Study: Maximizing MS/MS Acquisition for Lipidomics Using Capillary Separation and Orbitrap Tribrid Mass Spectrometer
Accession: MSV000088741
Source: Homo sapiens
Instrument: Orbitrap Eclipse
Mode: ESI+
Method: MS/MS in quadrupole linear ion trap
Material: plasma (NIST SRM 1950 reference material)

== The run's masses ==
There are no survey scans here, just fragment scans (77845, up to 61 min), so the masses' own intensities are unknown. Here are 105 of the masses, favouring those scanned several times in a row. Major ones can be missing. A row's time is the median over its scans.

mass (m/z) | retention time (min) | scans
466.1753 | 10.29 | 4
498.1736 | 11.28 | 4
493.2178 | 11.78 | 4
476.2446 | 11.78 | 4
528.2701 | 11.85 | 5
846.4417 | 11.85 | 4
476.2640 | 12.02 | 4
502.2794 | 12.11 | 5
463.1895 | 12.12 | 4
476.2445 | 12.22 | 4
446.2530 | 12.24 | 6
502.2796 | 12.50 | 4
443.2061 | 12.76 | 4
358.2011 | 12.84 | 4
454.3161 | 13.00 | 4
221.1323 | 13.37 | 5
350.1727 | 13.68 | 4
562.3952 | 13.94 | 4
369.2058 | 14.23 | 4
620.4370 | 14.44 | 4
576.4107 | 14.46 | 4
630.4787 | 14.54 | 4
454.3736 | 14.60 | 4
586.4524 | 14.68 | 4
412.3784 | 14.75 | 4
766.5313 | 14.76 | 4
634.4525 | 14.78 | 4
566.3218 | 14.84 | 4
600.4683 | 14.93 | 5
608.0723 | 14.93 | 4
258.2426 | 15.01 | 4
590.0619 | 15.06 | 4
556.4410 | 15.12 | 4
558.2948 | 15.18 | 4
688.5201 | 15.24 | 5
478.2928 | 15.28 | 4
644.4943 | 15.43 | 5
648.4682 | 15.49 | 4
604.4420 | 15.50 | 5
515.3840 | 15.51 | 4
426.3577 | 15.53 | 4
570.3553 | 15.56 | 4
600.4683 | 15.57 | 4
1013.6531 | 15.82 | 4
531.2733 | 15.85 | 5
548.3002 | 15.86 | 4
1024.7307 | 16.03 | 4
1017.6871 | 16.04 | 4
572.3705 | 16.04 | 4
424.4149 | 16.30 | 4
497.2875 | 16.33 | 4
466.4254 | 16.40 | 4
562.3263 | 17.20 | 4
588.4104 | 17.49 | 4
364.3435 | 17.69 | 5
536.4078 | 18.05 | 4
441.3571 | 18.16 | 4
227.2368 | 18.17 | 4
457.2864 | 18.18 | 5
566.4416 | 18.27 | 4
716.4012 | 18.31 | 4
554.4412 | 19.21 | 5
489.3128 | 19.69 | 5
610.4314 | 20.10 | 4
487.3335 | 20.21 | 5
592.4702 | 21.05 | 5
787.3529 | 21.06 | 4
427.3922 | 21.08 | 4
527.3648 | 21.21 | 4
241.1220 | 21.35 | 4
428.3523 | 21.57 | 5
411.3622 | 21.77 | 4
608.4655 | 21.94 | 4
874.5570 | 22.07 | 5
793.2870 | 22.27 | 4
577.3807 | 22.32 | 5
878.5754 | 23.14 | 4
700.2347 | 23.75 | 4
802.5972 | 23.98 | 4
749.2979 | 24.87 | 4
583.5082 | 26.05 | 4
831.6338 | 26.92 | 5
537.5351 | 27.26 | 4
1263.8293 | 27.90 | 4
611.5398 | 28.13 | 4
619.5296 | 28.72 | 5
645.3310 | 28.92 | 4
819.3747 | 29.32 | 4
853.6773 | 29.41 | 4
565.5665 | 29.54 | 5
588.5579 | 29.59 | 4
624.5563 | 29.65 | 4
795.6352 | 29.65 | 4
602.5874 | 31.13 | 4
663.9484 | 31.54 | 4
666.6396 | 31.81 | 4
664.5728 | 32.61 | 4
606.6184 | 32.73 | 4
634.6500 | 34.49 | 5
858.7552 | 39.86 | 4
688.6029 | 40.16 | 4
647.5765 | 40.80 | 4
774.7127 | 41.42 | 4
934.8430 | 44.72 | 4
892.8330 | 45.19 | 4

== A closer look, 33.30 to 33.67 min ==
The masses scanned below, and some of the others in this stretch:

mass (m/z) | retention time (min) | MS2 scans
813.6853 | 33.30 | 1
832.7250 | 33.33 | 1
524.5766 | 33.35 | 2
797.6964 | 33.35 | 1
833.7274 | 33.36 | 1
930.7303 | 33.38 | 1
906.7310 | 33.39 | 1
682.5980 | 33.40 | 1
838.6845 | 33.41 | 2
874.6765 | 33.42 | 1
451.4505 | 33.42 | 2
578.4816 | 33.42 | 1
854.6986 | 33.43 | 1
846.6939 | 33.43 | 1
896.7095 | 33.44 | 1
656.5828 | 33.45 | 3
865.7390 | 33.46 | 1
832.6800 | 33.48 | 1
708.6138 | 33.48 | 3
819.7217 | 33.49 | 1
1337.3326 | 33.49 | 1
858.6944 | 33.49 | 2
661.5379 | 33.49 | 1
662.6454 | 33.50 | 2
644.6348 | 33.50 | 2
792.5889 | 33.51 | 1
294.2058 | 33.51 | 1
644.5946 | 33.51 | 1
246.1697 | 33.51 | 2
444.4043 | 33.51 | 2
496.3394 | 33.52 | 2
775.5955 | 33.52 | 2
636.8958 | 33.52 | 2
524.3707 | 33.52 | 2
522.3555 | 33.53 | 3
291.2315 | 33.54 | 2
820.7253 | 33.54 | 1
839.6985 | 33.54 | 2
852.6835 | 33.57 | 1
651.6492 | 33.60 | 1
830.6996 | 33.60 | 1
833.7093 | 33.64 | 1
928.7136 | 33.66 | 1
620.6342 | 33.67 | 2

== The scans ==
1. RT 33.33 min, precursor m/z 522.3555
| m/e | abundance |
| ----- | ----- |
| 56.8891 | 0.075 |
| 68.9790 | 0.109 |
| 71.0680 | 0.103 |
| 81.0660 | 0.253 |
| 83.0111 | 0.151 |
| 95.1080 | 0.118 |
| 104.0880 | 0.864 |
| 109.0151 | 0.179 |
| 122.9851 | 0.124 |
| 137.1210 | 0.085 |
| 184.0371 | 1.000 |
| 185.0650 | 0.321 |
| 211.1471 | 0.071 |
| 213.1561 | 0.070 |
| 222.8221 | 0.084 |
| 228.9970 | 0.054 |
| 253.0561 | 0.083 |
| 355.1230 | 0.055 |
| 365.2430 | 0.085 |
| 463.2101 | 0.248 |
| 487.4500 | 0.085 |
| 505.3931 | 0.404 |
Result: Best ion formula, uncertain: C26H53NO7P+. Some main peaks are unassigned, so the spectrum may be mixed.

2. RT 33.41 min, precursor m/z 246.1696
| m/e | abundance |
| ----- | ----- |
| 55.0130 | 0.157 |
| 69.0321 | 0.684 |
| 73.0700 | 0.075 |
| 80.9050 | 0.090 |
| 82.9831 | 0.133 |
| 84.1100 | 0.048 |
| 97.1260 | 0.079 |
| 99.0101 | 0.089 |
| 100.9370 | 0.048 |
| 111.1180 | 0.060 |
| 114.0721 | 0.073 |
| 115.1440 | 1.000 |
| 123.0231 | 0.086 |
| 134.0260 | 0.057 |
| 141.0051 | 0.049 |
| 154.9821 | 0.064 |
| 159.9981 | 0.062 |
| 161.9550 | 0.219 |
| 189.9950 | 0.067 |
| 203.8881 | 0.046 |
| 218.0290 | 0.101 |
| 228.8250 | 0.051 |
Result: Best ion formula, uncertain: C12H24NO4+. Some main peaks are unassigned, so the spectrum may be mixed.

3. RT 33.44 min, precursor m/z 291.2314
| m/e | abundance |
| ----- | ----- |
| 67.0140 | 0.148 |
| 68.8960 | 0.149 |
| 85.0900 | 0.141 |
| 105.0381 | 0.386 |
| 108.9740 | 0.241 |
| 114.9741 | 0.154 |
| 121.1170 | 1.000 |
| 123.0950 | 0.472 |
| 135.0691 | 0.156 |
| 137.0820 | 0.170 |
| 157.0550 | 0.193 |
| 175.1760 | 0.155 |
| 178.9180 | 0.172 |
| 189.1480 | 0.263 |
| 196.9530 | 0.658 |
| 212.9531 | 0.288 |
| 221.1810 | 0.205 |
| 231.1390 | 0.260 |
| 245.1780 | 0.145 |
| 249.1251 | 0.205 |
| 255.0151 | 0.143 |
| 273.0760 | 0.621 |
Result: Unassigned.

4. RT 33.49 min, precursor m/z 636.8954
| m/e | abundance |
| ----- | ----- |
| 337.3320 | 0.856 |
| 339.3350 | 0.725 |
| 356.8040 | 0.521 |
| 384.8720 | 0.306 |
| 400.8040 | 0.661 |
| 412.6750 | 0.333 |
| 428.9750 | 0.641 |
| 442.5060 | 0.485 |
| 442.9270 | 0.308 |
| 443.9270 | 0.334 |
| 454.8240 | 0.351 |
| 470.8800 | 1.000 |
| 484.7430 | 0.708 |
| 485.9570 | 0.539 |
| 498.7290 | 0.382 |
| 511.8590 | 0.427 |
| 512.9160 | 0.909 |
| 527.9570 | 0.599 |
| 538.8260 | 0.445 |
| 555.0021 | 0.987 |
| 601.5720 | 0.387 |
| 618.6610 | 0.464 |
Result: Reads as inorganic or metal-containing ion.

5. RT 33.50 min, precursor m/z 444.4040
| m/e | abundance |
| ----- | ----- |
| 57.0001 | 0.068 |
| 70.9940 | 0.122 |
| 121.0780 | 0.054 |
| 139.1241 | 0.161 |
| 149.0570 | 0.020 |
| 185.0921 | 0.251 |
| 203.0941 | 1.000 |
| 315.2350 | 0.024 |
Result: Best ion formula, uncertain: C26H54NO4+. This scan alone may not settle the call.

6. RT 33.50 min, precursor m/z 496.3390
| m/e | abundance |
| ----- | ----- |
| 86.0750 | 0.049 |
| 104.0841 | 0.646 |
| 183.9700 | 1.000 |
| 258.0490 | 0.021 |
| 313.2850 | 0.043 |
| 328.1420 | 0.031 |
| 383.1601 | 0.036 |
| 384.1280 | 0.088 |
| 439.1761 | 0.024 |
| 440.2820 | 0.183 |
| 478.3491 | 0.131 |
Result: Best ion formula, uncertain: C24H51NO7P+. This scan alone may not settle the call. Some main peaks are unassigned, so the spectrum may be mixed.

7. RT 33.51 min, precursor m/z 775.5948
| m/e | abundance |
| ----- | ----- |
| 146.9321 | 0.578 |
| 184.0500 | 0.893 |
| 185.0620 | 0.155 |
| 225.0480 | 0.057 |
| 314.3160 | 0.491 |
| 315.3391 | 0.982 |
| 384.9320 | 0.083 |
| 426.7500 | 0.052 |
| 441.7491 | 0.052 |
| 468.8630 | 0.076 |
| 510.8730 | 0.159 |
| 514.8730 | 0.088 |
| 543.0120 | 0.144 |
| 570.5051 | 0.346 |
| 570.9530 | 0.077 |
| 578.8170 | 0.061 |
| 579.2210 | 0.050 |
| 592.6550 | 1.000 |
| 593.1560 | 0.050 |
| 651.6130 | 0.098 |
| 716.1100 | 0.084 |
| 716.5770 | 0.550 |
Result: Best ion formula, uncertain: C42H84N2O8P+.

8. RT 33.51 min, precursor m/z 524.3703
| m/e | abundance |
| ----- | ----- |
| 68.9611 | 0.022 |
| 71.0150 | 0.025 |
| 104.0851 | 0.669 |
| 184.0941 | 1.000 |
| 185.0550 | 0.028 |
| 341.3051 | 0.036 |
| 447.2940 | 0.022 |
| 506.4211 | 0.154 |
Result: Best ion formula, uncertain: C26H55NO7P+. This scan alone may not settle the call.

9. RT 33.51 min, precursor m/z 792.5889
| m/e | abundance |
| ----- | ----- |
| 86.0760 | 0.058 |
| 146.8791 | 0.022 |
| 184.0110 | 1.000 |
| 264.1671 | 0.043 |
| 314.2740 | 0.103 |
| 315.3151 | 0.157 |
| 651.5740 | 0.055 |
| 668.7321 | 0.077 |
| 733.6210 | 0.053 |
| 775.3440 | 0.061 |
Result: Best ion formula, uncertain: C46H83NO7P+. This scan alone may not settle the call. Some main peaks are unassigned, so the spectrum may be mixed.

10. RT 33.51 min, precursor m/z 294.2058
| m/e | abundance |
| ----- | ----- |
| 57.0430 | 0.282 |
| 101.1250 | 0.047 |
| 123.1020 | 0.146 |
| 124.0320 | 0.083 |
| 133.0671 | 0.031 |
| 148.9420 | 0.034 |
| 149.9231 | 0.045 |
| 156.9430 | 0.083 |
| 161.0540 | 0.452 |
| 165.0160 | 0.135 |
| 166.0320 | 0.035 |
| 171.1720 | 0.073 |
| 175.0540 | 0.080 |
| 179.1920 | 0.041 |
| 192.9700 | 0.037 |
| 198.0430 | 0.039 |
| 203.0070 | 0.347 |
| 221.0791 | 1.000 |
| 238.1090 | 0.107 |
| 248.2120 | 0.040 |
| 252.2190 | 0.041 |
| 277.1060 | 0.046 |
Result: Best ion formula, uncertain: C17H28NO3+. Another ion of the same compound would help confirm this. Some main peaks are unassigned, so the spectrum may be mixed.

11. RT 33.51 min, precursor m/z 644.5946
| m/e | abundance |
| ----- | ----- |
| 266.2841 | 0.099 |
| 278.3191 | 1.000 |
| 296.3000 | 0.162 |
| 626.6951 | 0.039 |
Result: The ion is C40H79NNaO3+. Another ion of the same compound would help confirm this. Some main peaks are unassigned, so the spectrum may be mixed.

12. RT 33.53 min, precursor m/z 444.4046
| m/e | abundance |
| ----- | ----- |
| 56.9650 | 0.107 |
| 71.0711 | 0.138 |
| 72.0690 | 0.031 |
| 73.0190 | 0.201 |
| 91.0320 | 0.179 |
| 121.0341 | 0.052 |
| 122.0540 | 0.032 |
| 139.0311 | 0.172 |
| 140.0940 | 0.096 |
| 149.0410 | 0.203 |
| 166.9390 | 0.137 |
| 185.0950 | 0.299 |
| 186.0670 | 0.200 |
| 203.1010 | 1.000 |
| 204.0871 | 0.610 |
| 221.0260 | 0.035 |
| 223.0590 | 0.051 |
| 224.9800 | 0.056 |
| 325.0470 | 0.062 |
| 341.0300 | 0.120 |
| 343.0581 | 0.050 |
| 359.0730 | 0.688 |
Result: Best ion formula, uncertain: C26H54NO4+. Some main peaks are unassigned, so the spectrum may be mixed.

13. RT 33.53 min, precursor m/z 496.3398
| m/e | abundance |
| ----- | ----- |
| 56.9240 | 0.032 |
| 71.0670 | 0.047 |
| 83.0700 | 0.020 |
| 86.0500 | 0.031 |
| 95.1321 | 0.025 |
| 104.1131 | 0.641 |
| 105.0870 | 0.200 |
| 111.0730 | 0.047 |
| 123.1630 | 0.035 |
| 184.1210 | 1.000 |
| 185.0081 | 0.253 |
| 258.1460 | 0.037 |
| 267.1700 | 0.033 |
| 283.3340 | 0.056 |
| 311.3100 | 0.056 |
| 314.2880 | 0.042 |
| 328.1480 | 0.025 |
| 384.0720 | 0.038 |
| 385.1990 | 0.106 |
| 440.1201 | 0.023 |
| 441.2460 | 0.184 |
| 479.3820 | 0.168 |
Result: The ion is C24H51NO7P+. This scan alone may not settle the call. Some main peaks are unassigned, so the spectrum may be mixed.

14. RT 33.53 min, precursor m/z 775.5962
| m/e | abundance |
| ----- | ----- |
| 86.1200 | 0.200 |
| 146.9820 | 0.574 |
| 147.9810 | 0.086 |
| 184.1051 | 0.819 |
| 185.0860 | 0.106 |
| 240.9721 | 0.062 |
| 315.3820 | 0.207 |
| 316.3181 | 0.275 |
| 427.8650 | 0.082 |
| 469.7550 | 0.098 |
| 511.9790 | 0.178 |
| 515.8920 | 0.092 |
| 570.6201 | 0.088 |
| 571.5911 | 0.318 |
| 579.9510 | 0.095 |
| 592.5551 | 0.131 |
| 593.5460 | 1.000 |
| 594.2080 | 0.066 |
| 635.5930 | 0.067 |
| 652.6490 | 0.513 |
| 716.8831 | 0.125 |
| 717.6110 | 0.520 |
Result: Best ion formula, uncertain: C42H84N2O8P+.

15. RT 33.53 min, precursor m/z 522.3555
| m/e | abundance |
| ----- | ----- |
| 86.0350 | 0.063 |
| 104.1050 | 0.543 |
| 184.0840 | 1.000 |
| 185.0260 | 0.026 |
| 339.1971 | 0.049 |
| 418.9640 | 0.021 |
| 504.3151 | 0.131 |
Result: The ion is C26H53NO7P+. This scan alone may not settle the call. Some main peaks are unassigned, so the spectrum may be mixed.

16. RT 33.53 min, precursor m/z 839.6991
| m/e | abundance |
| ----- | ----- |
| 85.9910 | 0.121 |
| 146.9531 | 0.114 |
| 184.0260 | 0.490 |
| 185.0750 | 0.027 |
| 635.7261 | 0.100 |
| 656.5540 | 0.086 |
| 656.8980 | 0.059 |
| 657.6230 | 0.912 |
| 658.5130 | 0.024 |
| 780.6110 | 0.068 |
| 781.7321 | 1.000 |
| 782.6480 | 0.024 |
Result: Best ion formula, uncertain: C47H97N2NaO6P+. This scan alone may not settle the call.

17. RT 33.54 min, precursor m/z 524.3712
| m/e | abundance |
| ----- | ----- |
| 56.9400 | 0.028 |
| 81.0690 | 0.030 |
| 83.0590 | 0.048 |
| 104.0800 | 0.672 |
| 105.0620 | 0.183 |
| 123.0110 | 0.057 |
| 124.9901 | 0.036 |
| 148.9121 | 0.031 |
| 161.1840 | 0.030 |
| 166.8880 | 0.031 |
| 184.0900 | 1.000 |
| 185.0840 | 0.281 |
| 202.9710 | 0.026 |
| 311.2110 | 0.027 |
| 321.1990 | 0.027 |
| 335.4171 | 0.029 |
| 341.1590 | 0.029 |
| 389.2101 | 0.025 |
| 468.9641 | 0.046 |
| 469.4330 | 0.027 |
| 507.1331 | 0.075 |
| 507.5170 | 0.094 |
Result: The ion is C26H55NO7P+. This scan alone may not settle the call.

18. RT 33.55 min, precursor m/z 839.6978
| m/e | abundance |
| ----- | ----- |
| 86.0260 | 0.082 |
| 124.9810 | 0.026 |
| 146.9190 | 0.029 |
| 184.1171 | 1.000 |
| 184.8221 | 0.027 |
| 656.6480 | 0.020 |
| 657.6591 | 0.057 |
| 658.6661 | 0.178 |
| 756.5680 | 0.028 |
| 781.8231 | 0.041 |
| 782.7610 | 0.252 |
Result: Ion C47H97N2NaO6P+, likely [M+Na]+ of C47H97N2O6P; structure open. Likely class: Sphingolipids. This scan alone may not settle the call.
Assigned peaks:
- m/z 657.6591 C42H86N2NaO+

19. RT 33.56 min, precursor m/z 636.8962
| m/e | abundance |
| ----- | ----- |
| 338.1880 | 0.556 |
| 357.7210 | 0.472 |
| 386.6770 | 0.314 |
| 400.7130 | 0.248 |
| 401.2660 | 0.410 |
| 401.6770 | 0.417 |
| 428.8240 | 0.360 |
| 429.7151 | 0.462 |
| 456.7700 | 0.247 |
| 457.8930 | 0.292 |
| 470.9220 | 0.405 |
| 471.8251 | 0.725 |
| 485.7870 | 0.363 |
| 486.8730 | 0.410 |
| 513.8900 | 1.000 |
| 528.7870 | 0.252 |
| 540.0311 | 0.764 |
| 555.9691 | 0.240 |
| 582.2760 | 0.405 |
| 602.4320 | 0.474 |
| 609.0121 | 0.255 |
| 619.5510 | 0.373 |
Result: Reads as inorganic or metal-containing ion.

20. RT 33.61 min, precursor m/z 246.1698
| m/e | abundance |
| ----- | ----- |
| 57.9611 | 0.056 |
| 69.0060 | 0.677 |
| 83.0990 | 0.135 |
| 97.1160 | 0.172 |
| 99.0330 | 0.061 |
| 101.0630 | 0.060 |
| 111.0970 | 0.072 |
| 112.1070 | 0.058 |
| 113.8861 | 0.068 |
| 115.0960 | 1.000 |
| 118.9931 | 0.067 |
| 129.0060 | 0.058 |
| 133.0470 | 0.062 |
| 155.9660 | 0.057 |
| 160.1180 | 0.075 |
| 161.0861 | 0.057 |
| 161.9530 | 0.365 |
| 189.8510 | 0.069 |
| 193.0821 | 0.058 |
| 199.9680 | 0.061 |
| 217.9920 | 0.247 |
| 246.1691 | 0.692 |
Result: Best ion formula, uncertain: C12H24NO4+. This scan alone may not settle the call.

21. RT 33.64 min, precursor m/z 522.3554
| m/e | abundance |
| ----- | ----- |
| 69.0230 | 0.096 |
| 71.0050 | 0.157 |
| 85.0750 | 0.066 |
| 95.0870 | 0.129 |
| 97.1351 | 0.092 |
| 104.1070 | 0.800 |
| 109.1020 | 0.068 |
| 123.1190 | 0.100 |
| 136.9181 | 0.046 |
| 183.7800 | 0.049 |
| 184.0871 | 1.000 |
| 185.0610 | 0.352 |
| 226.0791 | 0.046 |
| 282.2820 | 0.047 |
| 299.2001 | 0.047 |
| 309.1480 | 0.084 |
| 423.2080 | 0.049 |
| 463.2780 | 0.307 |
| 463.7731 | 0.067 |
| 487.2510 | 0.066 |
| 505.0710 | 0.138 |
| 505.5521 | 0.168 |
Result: Best ion formula, uncertain: C26H53NO7P+. Likely class: Glycerophospholipids.
Assigned peaks:
- m/z 104.1070 C5H14NO+
- m/z 184.0871 C13H12O+•

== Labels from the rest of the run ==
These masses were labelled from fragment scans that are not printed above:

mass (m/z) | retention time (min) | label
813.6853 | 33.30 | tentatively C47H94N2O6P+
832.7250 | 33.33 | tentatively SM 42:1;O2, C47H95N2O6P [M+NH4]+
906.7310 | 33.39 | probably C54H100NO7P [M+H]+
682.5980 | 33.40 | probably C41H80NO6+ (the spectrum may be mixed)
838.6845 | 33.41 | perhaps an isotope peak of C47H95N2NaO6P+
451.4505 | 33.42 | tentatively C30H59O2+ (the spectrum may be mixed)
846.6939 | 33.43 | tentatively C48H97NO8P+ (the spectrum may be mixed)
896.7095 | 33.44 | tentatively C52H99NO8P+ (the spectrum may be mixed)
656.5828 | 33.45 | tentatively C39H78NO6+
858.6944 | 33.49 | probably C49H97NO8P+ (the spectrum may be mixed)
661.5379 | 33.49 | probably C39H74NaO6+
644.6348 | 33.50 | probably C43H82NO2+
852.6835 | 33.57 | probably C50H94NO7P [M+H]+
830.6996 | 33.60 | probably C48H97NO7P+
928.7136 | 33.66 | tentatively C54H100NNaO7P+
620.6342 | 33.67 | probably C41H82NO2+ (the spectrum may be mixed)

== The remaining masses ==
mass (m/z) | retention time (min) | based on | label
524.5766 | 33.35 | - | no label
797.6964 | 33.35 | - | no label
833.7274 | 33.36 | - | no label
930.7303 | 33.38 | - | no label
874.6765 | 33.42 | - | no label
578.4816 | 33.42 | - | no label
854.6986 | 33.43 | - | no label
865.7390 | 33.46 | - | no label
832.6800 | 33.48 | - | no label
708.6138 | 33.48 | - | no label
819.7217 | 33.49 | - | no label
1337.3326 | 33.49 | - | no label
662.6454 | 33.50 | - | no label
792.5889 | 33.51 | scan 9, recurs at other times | tentatively C46H83NO7P+ (the spectrum may be mixed) (perhaps background, or a peak's tail)
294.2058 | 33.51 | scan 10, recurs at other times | tentatively C17H28NO3+ (the spectrum may be mixed) (perhaps background, or a peak's tail)
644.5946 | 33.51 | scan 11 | probably C40H79NNaO3+ (the spectrum may be mixed)
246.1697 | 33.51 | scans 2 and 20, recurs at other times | tentatively C12H24NO4+ (the spectrum may be mixed) (perhaps background, or a peak's tail)
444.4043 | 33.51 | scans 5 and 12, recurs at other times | tentatively C26H54NO4+ (perhaps background, or a peak's tail)
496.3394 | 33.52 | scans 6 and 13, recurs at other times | tentatively C24H51NO7P+ (the spectrum may be mixed) (perhaps background, or a peak's tail)
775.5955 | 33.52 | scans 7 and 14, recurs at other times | tentatively C42H84N2O8P+ (perhaps background, or a peak's tail)
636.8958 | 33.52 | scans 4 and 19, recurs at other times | probably an inorganic or metal-containing ion (perhaps background, or a peak's tail)
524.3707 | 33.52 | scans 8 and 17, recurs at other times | tentatively C26H55NO7P+ (perhaps background, or a peak's tail)
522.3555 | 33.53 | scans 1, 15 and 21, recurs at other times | tentatively C26H53NO7P+ (the spectrum may be mixed) (perhaps background, or a peak's tail)
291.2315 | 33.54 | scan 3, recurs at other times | no label (perhaps background, or a peak's tail)
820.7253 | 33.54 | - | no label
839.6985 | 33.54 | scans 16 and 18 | probably C47H97N2O6P [M+Na]+
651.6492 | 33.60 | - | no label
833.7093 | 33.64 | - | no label